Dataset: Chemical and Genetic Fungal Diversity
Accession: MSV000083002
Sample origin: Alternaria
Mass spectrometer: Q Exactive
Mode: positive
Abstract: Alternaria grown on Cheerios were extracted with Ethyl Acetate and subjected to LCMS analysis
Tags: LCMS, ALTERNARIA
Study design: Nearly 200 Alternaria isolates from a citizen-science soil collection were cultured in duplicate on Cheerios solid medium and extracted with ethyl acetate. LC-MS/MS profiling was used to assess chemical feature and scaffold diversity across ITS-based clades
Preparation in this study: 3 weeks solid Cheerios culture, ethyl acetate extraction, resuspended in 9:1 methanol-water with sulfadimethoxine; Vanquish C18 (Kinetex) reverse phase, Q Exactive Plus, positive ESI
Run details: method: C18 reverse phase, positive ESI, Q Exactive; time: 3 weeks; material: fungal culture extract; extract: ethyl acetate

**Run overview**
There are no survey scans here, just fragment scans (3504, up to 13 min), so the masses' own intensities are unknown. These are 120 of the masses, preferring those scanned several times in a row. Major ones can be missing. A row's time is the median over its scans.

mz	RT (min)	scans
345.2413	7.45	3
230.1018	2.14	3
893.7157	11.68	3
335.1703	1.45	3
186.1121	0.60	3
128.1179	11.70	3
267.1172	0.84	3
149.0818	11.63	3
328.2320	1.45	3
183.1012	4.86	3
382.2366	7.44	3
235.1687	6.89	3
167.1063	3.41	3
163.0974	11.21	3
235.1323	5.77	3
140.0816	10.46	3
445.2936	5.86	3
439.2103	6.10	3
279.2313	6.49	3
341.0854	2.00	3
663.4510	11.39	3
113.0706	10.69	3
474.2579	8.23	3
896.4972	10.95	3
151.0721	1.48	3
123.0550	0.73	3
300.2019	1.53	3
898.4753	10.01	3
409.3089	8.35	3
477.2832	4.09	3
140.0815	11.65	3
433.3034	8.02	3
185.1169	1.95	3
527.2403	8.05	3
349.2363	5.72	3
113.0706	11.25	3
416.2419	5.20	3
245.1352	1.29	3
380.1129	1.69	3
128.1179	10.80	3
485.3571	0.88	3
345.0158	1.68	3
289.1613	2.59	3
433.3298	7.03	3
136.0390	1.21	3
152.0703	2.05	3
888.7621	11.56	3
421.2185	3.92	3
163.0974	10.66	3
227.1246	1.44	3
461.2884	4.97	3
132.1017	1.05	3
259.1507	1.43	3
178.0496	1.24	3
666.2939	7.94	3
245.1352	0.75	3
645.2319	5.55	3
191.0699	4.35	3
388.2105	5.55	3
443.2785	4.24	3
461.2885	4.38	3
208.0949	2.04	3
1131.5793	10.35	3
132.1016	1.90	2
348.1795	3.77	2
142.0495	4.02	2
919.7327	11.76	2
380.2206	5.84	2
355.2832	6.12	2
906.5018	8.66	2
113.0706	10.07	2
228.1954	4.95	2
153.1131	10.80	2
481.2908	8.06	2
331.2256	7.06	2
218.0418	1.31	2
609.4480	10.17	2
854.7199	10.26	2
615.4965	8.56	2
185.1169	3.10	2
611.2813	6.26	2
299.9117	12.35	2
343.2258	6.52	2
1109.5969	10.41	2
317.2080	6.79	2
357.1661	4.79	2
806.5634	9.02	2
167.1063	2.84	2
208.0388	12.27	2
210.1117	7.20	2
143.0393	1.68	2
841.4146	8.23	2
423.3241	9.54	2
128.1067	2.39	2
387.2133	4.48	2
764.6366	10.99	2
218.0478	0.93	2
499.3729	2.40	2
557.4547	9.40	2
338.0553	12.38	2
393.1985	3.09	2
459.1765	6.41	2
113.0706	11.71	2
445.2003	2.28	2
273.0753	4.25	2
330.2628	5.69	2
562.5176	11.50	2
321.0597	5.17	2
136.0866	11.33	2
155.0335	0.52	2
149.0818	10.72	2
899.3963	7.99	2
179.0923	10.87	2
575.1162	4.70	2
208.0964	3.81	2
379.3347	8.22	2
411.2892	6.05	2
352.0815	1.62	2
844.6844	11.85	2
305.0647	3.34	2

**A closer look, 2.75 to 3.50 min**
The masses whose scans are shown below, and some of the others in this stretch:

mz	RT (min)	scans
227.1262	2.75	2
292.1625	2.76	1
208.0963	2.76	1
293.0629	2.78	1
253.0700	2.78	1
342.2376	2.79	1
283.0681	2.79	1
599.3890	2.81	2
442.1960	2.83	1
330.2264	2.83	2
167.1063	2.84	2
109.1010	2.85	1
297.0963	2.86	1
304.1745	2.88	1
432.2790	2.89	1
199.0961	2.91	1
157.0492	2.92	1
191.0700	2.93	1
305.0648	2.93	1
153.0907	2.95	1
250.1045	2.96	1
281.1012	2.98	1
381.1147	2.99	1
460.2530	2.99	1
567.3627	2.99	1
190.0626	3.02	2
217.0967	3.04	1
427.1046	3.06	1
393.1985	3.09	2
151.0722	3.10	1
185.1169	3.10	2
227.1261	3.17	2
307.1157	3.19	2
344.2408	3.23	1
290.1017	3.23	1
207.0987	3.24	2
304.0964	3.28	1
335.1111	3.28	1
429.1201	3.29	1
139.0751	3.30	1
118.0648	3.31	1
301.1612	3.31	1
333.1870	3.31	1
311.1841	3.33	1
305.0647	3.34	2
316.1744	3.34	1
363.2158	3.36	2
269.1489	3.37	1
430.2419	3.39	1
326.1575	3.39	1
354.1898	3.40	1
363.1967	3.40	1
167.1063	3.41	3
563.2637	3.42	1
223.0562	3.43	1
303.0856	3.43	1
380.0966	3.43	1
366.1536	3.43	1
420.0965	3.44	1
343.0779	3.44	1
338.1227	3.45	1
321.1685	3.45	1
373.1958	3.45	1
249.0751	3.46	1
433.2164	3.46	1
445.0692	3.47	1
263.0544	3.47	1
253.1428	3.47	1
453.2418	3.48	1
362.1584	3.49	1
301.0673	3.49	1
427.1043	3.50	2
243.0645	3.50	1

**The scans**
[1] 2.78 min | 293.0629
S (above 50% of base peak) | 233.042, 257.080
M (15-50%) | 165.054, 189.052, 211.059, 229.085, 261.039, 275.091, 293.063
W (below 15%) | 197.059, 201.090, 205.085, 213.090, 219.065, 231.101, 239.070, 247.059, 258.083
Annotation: Tentative composition C12H14NaO7+. (p = 0.63).
Peak formulas, by exact mass:
- 293.063 precursor
- 233.042 C10H10NaO5+ (loss of C2H4O2)
- 219.065 C12H11O4+
- 211.059 C10H11O5+ (loss of C2H3NaO2)
- 189.052 C9H10NaO3+
- 165.054 C9H9O3+

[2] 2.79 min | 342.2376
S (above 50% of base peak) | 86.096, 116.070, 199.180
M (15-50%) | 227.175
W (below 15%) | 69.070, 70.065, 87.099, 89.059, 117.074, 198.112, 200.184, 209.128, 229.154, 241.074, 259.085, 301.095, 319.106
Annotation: Tentatively Ile-Ile-Pro, CCC(C)C(N)C(=O)NC(C(=O)N1CCCC1C(=O)O)C(C)CC or a related isomer (C17H31N3O4, [M+H]+). (p = 0.52). Likely class: Carboxylic acids and derivatives.
Peak formulas, by exact mass:
- 227.175 C12H23N2O2+
- 199.180 C11H23N2O+
- 116.070 C5H10NO2+
- 86.096 C5H12N+
- 70.065 C4H8N+
Structure candidates for C17H31N3O4 [M+H]+, most likely first:
- 0.25 Ile-Ile-Pro, CCC(C)C(N)C(=O)NC(C(=O)N1CCCC1C(=O)O)C(C)CC
- 0.08 Ile-Leu-Pro, CCC(C)C(N)C(=O)NC(CC(C)C)C(=O)N1CCCC1C(=O)O
- 0.05 Leu-Ile-Pro, CCC(C)C(NC(=O)C(N)CC(C)C)C(=O)N1CCCC1C(=O)O
- 0.05 Leu-Leu-Pro, CC(C)CC(N)C(=O)NC(CC(C)C)C(=O)N1CCCC1C(=O)O
- 0.57 other

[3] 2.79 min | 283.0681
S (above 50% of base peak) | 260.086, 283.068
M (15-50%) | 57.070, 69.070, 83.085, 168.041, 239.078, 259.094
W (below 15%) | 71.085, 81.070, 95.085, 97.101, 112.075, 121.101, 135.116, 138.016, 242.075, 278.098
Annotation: Tentative composition C13H12N2NaO4+.

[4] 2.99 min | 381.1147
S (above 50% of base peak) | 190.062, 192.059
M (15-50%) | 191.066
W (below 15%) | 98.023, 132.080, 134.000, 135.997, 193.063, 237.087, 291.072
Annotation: Tentative composition C16H22NaO9+. This ion alone may not settle the call.

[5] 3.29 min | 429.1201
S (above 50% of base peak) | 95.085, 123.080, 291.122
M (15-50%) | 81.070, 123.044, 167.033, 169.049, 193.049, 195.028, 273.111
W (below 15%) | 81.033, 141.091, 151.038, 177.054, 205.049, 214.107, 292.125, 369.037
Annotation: Likely formula C19H24O9S ([M+H]+, ion C19H25O9S+). (p = 0.98). Likely class: Macrolides and analogues.
Peak formulas, by exact mass:
- 291.122 C16H19O5+
- 273.111 C16H17O4+
- 205.049 C11H9O4+
- 195.028 C9H7O5+
- 193.049 C10H9O4+
- 177.054 C10H9O3+
- 169.049 C8H9O4+
- 167.033 C8H7O4+
- 151.038 C8H7O3+
- 141.091 C8H13O2+
- 123.080 C8H11O+
- 123.044 C7H7O2+
- 95.085 C7H11+
- 81.070 C6H9+
- 81.033 C5H5O+

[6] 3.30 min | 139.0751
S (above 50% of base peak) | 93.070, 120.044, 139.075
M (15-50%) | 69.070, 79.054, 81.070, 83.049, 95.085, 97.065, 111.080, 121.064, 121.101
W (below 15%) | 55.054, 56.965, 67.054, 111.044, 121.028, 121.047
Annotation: The ion is C8H11O2+. (p = 1.00).
Peak formulas, by exact mass:
- 139.075 precursor
- 121.064 C8H9O+ (loss of H2O)
- 111.080 C7H11O+ (loss of CO)
- 111.044 C6H7O2+ (loss of C2H4)
- 97.065 C6H9O+ (loss of C2H2O)
- 95.085 C7H11+ (loss of CO2)
- 93.070 C7H9+ (loss of CH2O2)
- 83.049 C5H7O+ (loss of C3H4O)
- 81.070 C6H9+ (loss of C2H2O2)
- 79.054 C6H7+ (loss of C2H4O2)
- 69.070 C5H9+ (loss of C3H2O2)
- 67.054 C5H7+ (loss of C3H4O2)
- 55.054 C4H7+ (loss of C4H4O2)

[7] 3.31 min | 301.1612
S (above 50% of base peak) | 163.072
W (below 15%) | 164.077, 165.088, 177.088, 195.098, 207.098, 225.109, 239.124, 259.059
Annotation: Likely formula C11H20N6O4 ([M+H]+, ion C11H21N6O4+). (p = 0.94).
Peak formulas, by exact mass:
- 239.124 C9H15N6O2+ (loss of C2H6O2)
- 225.109 C8H13N6O2+ (loss of C3H8O2)
- 195.098 C7H11N6O+
- 165.088 C6H9N6+
- 163.072 C6H7N6+
Structure candidates, most likely first:
- 0.18 COCNc1nc(N(CO)COC)nc(N(CO)COC)n1 as [M+H-H2O]+
- 0.07 COCNc1nc(NC(C)=O)nc(N(COC)COC)n1 as [M+H]+
- 0.06 COCN(CO)c1nc(NCO)nc(N(COC)COC)n1 as [M+H-H2O]+
- 0.04 COCNc1nc(N(C)COC)nc(N(C=O)COC)n1 as [M+H]+
- 0.65 other

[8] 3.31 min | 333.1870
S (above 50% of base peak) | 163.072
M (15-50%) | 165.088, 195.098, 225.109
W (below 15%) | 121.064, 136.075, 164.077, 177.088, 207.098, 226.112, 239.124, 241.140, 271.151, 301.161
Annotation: Likely formula C12H24N6O5 ([M+H]+, ion C12H25N6O5+). (p = 0.98).
Peak formulas, by exact mass:
- 271.151 C10H19N6O3+ (loss of C2H6O2)
- 239.124 C9H15N6O2+
- 177.088 C7H9N6+
- 165.088 C6H9N6+
- 163.072 C6H7N6+
- 121.064 C8H9O+
Structure candidates for C12H24N6O5 [M+H]+, most likely first:
- 0.47 COCN(COC)c1nc(NCO)nc(N(COC)COC)n1
- 0.30 COCNc1nc(N(CO)COC)nc(N(COC)COC)n1
- 0.23 other

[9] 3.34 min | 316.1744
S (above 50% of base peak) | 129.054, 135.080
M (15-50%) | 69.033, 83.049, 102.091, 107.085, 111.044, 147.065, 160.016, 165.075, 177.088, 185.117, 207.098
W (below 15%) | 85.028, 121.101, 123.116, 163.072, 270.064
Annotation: The ion is C15H26NO6+. (p = 0.99).
Peak formulas, by exact mass:
- 185.117 C10H17O3+
- 165.075 C6H13O5+
- 147.065 C6H11O4+
- 135.080 C9H11O+
- 129.054 C6H9O3+
- 123.116 C9H15+
- 121.101 C9H13+
- 111.044 C6H7O2+
- 107.085 C8H11+
- 85.028 C4H5O2+
- 83.049 C5H7O+
- 69.033 C4H5O+

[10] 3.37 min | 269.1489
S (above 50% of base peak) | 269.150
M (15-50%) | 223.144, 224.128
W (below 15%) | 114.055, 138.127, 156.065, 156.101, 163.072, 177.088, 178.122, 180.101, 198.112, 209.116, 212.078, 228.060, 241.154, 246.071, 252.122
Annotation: Tentative composition C13H21N2O4+. (p = 0.77).
Peak formulas, by exact mass:
- 269.150 precursor
- 252.122 C13H18NO4+ (loss of NH3)
- 241.154 C12H21N2O3+ (loss of CO)
- 224.128 C12H18NO3+ (loss of CH3NO)
- 223.144 C12H19N2O2+ (loss of CH2O2)
- 212.078 C9H12N2O4+•
- 209.116 C12H17O3+ (loss of CH4N2O)
- 198.112 C10H16NO3+ (loss of C3H5NO)
- 180.101 C10H14NO2+ (loss of C3H7NO2)
- 178.122 C11H16NO+ (loss of C2H5NO3)
- 156.101 C8H14NO2+
- 156.065 C7H10NO3+
- 138.127 C9H16N+
- 114.055 C5H8NO2+

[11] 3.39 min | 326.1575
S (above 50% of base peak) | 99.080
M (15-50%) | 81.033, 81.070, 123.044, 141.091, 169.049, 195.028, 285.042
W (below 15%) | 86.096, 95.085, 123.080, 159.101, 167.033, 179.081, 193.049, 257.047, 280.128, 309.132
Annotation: [M+NH4]+ of C16H20O6; best candidate, uncertain: 11-Hydroxycurvularin, CC1CCCC(O)CC(=O)c2c(O)cc(O)cc2CC(=O)O1. (p = 0.51).
Peak formulas, by exact mass:
- 309.132 C16H21O6+ (loss of NH3)
- 195.028 C9H7O5+
- 193.049 C10H9O4+
- 169.049 C8H9O4+
- 167.033 C8H7O4+
- 159.101 C8H15O3+
- 141.091 C8H13O2+
- 123.080 C8H11O+
- 123.044 C7H7O2+
- 99.080 C6H11O+
- 95.085 C7H11+
- 81.070 C6H9+
- 81.033 C5H5O+
Structure candidates for C16H20O6 [M+NH4]+, most likely first:
- 0.51 11-Hydroxycurvularin, CC1CCCC(O)CC(=O)c2c(O)cc(O)cc2CC(=O)O1
- 0.04 Sumalactone A, CC(O)CC1CCCC(=O)c2c(O)cc(O)cc2CC(=O)O1
- 0.03 Curvulone C, CC1CCCC(CC(=O)c2c(O)cc(O)cc2CC(=O)O)O1
- 0.42 other

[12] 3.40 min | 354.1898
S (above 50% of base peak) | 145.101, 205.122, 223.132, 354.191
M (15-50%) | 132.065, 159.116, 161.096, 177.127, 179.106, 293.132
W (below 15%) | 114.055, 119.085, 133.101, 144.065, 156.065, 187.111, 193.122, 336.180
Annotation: The ion is C18H28NO6+. (p = 0.94).
Peak formulas, by exact mass:
- 354.191 precursor
- 336.180 C18H26NO5+ (loss of H2O)
- 223.132 C13H19O3+
- 205.122 C13H17O2+
- 193.122 C12H17O2+
- 187.111 C13H15O+
- 179.106 C11H15O2+
- 177.127 C12H17O+
- 161.096 C11H13O+
- 159.116 C12H15+
- 156.065 C7H10NO3+
- 145.101 C11H13+
- 144.065 C6H10NO3+
- 133.101 C10H13+
- 132.065 C5H10NO3+
- 119.085 C9H11+
- 114.055 C5H8NO2+

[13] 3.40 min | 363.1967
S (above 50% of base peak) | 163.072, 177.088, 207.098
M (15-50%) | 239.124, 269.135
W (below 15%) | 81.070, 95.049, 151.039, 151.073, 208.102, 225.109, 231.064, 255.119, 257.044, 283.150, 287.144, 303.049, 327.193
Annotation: Likely formula C13H26N6O6 ([M+H]+, ion C13H27N6O6+). (p = 0.92). Likely class: Organonitrogen compounds.
Peak formulas, by exact mass:
- 283.150 C11H19N6O3+
- 269.135 C10H17N6O3+
- 177.088 C7H9N6+
- 163.072 C6H7N6+
Structure candidates for C13H26N6O6 [M+H]+, most likely first:
- 0.46 COCN(CO)c1nc(N(CO)COC)nc(N(COC)COC)n1
- 0.23 COCN(COC)c1nc(N(CO)CO)nc(N(COC)COC)n1
- 0.31 other

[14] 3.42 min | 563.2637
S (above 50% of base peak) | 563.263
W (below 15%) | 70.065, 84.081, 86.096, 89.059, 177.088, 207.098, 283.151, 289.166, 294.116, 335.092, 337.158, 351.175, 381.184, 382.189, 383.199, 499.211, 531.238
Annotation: Mass differences fit CH4O to 531.238. Fragments with one fitting formula: 89.059 C4H9O2+, 86.096 C5H12N+, 84.081 C5H10N+, 70.065 C4H8N+.

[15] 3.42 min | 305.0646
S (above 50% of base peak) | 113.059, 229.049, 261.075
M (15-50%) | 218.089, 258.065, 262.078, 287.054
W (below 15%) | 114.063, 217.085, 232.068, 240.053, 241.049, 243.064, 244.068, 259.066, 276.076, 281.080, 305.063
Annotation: Likely formula C15H12O7 ([M+H]+, ion C15H13O7+).

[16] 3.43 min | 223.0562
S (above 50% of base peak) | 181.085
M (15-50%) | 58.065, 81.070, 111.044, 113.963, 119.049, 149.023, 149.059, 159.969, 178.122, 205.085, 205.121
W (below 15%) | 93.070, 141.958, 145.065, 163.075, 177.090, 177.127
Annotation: Tentative composition C9H12NaO5+. This ion alone may not settle the call.

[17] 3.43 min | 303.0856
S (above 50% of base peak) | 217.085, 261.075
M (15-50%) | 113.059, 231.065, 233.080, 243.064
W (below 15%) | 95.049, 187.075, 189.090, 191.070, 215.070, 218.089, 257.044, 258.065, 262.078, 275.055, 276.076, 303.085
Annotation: The ion is C16H15O6+. (p = 1.00).
Peak formulas, by exact mass:
- 303.085 precursor
- 275.055 C14H11O6+ (loss of C2H4)
- 261.075 C14H13O5+ (loss of C2H2O)
- 257.044 C14H9O5+ (loss of C2H6O)
- 243.064 C14H11O4+ (loss of C2H4O2)
- 233.080 C13H13O4+ (loss of C3H2O2)
- 231.065 C13H11O4+ (loss of C3H4O2)
- 217.085 C13H13O3+ (loss of C3H2O3)
- 215.070 C13H11O3+ (loss of C3H4O3)
- 191.070 C11H11O3+
- 187.075 C12H11O2+
- 113.059 C6H9O2+
- 95.049 C6H7O+

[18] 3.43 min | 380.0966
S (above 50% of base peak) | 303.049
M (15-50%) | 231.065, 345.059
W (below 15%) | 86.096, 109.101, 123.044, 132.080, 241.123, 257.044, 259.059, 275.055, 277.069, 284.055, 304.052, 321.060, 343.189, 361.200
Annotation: Tentative composition C17H18NO9+. (p = 0.83).
Peak formulas, by exact mass:
- 345.059 C17H13O8+ (loss of H2O + NH3)
- 303.049 C15H11O7+ (loss of C2H7NO2)
- 275.055 C14H11O6+
- 257.044 C14H9O5+
- 231.065 C13H11O4+

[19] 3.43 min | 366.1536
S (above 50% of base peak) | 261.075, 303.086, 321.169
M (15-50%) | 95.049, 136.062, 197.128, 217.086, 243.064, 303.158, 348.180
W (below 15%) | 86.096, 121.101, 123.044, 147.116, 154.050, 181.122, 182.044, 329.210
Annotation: Tentative composition C18H24NO7+. A better scan would help confirm this. (p = 0.81).
Peak formulas, by exact mass:
- 303.086 C16H15O6+
- 261.075 C14H13O5+
- 217.086 C13H13O3+
- 182.044 C8H8NO4+
- 181.122 C11H17O2+
- 154.050 C7H8NO3+
- 147.116 C11H15+
- 123.044 C7H7O2+
- 121.101 C9H13+
- 95.049 C6H7O+
- 86.096 C5H12N+
Structure candidates for C18H20O7 [M+NH4]+, most likely first:
- 0.15 CCOC(=O)CCc1c(C)c2ccc(OCC(=O)OC)cc2oc1=O
- 0.85 other

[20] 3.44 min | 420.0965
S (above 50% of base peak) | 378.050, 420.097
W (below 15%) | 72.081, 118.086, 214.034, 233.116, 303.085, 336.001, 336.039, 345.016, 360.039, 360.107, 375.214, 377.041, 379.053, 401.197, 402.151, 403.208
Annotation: Mass differences fit C3H6 to 378.050. Fragments with one fitting formula: 118.086 C5H12NO2+.

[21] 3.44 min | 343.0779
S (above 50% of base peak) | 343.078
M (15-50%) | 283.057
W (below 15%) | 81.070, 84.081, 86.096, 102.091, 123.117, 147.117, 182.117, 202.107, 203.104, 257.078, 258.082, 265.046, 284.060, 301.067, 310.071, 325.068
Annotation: Likely formula C16H16O7 ([M+Na]+, ion C16H16NaO7+). (p = 0.91).
Peak formulas, by exact mass:
- 343.078 precursor
- 301.067 C14H14NaO6+ (loss of C2H2O)
- 283.057 C14H12NaO5+ (loss of C2H4O2)
- 265.046 C14H10NaO4+ (loss of C2H6O3)
- 257.078 C13H14NaO4+ (loss of C3H2O3)
- 81.070 C6H9+

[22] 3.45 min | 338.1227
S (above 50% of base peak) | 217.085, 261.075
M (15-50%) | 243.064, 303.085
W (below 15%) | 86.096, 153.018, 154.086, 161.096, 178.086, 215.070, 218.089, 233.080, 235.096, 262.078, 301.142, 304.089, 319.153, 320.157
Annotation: Appears at about the same time as scan 21, and together they fit one molecule, C16H16O7, as [M+Na]+ there and [M+NH4]+ here. That would make the ion C16H20NO7+.
Peak formulas, by exact mass:
- 303.085 C16H15O6+ (loss of H2O + NH3)
- 261.075 C14H13O5+ (loss of C2H7NO2)
- 243.064 C14H11O4+
- 233.080 C13H13O4+
- 217.085 C13H13O3+
- 215.070 C13H11O3+
- 154.086 C8H12NO2+

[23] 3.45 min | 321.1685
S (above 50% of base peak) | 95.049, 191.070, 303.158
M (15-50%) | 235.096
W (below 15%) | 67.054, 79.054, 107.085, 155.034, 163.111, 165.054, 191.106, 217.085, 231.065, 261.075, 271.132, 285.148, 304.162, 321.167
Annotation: The ion is C18H25O5+. (p = 1.00).
Peak formulas, by exact mass:
- 321.167 precursor
- 303.158 C18H23O4+ (loss of H2O)
- 285.148 C18H21O3+ (loss of 2 H2O)
- 271.132 C17H19O3+
- 235.096 C13H15O4+ (loss of C5H10O)
- 217.085 C13H13O3+
- 191.106 C12H15O2+
- 191.070 C11H11O3+
- 165.054 C9H9O3+
- 163.111 C11H15O+
- 155.034 C7H7O4+
- 107.085 C8H11+
- 95.049 C6H7O+
- 79.054 C6H7+
- 67.054 C5H7+

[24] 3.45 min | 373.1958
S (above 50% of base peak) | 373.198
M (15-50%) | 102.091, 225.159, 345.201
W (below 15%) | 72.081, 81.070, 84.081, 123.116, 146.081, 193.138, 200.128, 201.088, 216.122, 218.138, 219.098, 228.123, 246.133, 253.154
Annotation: The ion is C17H29N2O7+. (p = 0.93).
Peak formulas, by exact mass:
- 373.198 precursor
- 345.201 C16H29N2O6+ (loss of CO)
- 253.154 C13H21N2O3+
- 246.133 C11H20NO5+
- 228.123 C11H18NO4+
- 225.159 C12H21N2O2+
- 218.138 C10H20NO4+
- 216.122 C10H18NO4+
- 200.128 C10H18NO3+
- 146.081 C6H12NO3+
- 123.116 C9H15+
- 102.091 C5H12NO+
- 84.081 C5H10N+
- 81.070 C6H9+
- 72.081 C4H10N+

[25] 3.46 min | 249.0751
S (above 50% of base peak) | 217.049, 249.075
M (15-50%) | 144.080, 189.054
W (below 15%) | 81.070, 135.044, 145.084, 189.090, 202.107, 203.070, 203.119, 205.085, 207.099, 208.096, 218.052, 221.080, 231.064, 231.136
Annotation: Tentative composition C13H13O5+. (p = 0.81).
Peak formulas, by exact mass:
- 249.075 precursor
- 217.049 C12H9O4+ (loss of CH4O)
- 205.085 C12H13O3+ (loss of CO2)
- 189.054 C11H9O3+ (loss of C2H4O2)
- 135.044 C8H7O2+

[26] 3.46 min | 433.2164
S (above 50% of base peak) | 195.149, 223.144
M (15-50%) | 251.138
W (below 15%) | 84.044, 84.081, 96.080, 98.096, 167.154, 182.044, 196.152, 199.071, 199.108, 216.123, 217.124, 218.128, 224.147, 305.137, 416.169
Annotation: Tentative formulas, best first: C19H33N2O9+ 0.34. Fragments with one fitting formula: 167.154 C10H19N2+, 84.081 C5H10N+.

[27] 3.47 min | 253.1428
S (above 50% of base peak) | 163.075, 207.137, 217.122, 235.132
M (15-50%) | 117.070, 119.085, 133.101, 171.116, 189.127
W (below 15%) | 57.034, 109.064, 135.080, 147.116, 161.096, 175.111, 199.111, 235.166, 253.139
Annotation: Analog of 9a-hydroxy-3,4a,5-trimethyl-5,6,7,8,8a,9-hexahydro-4H-benzo[f][1]benzofuran-2-one (CC1=C2CC3(C)C(C)CCCC3CC2(O)OC1=O); mass difference +1.9793, +O -CH2. Likely C14H20O4, observed as [M+H]+. The scaffold is a hypothesis.
Peak formulas, by exact mass:
- 235.132 C14H19O3+ (loss of H2O)
- 217.122 C14H17O2+ (loss of 2 H2O)
- 207.137 C13H19O2+ (loss of CH2O2)
- 199.111 C14H15O+ (loss of 3 H2O)
- 189.127 C13H17O+ (loss of CH2O2 + H2O)
- 163.075 C10H11O2+ (loss of C4H10O2)
- 161.096 C11H13O+ (loss of C3H8O3)
- 147.116 C11H15+
- 135.080 C9H11O+
- 133.101 C10H13+
- 119.085 C9H11+
- 117.070 C9H9+
- 109.064 C7H9O+

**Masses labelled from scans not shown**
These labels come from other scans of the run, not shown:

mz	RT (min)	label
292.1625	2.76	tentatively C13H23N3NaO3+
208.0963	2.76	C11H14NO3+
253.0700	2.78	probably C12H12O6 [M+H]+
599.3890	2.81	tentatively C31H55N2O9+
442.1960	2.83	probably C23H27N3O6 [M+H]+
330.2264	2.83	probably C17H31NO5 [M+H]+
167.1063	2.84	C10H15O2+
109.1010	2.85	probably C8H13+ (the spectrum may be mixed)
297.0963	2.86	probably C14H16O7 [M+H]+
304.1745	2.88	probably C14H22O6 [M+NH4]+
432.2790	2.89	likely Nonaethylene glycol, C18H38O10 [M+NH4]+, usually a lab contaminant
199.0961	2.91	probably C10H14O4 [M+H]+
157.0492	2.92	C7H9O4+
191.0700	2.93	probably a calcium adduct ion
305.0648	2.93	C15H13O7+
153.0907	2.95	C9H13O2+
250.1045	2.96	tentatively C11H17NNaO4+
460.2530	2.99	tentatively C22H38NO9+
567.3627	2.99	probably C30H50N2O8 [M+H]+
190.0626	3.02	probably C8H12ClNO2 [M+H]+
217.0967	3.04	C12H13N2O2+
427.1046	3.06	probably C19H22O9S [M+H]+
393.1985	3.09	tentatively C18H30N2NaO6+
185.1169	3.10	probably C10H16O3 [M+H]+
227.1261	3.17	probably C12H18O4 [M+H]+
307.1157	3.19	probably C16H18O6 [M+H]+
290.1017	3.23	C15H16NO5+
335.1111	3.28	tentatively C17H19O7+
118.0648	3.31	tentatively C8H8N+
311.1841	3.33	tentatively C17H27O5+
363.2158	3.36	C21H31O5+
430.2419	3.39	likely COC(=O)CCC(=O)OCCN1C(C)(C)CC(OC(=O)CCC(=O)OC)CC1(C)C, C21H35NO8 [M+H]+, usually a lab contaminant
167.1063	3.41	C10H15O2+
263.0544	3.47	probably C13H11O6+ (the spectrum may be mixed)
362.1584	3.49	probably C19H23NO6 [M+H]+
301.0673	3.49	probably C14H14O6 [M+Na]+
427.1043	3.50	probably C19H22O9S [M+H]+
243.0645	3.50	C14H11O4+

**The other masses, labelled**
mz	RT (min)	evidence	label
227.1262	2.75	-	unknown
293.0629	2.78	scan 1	tentatively C12H14NaO7+
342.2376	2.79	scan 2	tentatively Ile-Ile-Pro or an isomer, C17H31N3O4 [M+H]+
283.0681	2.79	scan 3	tentatively C13H12N2NaO4+
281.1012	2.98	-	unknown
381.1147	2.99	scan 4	tentatively C16H22NaO9+
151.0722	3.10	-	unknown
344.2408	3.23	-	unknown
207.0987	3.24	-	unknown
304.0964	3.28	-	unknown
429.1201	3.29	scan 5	probably C19H24O9S [M+H]+
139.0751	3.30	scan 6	C8H11O2+
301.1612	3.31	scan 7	probably C11H20N6O4 [M+H]+
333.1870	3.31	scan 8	probably C12H24N6O5 [M+H]+
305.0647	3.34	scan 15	probably C15H12O7 [M+H]+
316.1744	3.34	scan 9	C15H26NO6+
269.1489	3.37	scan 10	tentatively C13H21N2O4+
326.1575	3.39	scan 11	tentatively 11-Hydroxycurvularin, C16H20O6 [M+NH4]+
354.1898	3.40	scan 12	C18H28NO6+
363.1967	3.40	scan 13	probably C13H26N6O6 [M+H]+
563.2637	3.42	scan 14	unknown
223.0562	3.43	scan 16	tentatively C9H12NaO5+
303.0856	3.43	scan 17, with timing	probably [M+H-H2O]+ of the molecule that gives 338.1227 (C16H16O7)
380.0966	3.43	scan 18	tentatively C17H18NO9+
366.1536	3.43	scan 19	tentatively C18H24NO7+
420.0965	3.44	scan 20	unknown
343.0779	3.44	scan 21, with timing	probably [M+Na]+ of the molecule that gives 338.1227 (C16H16O7)
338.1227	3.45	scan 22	probably C16H16O7 [M+NH4]+
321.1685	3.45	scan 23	C18H25O5+
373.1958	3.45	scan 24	C17H29N2O7+
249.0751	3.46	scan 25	tentatively C13H13O5+
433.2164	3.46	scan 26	unknown
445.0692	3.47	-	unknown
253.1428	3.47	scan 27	probably C14H20O4 [M+H]+
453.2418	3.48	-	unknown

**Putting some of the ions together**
- At 3.45 min, 3 masses probably come from one molecule, C16H16O7: 338.1227 [M+NH4]+, 343.0779 [M+Na]+ and 303.0856 [M+H-H2O]+.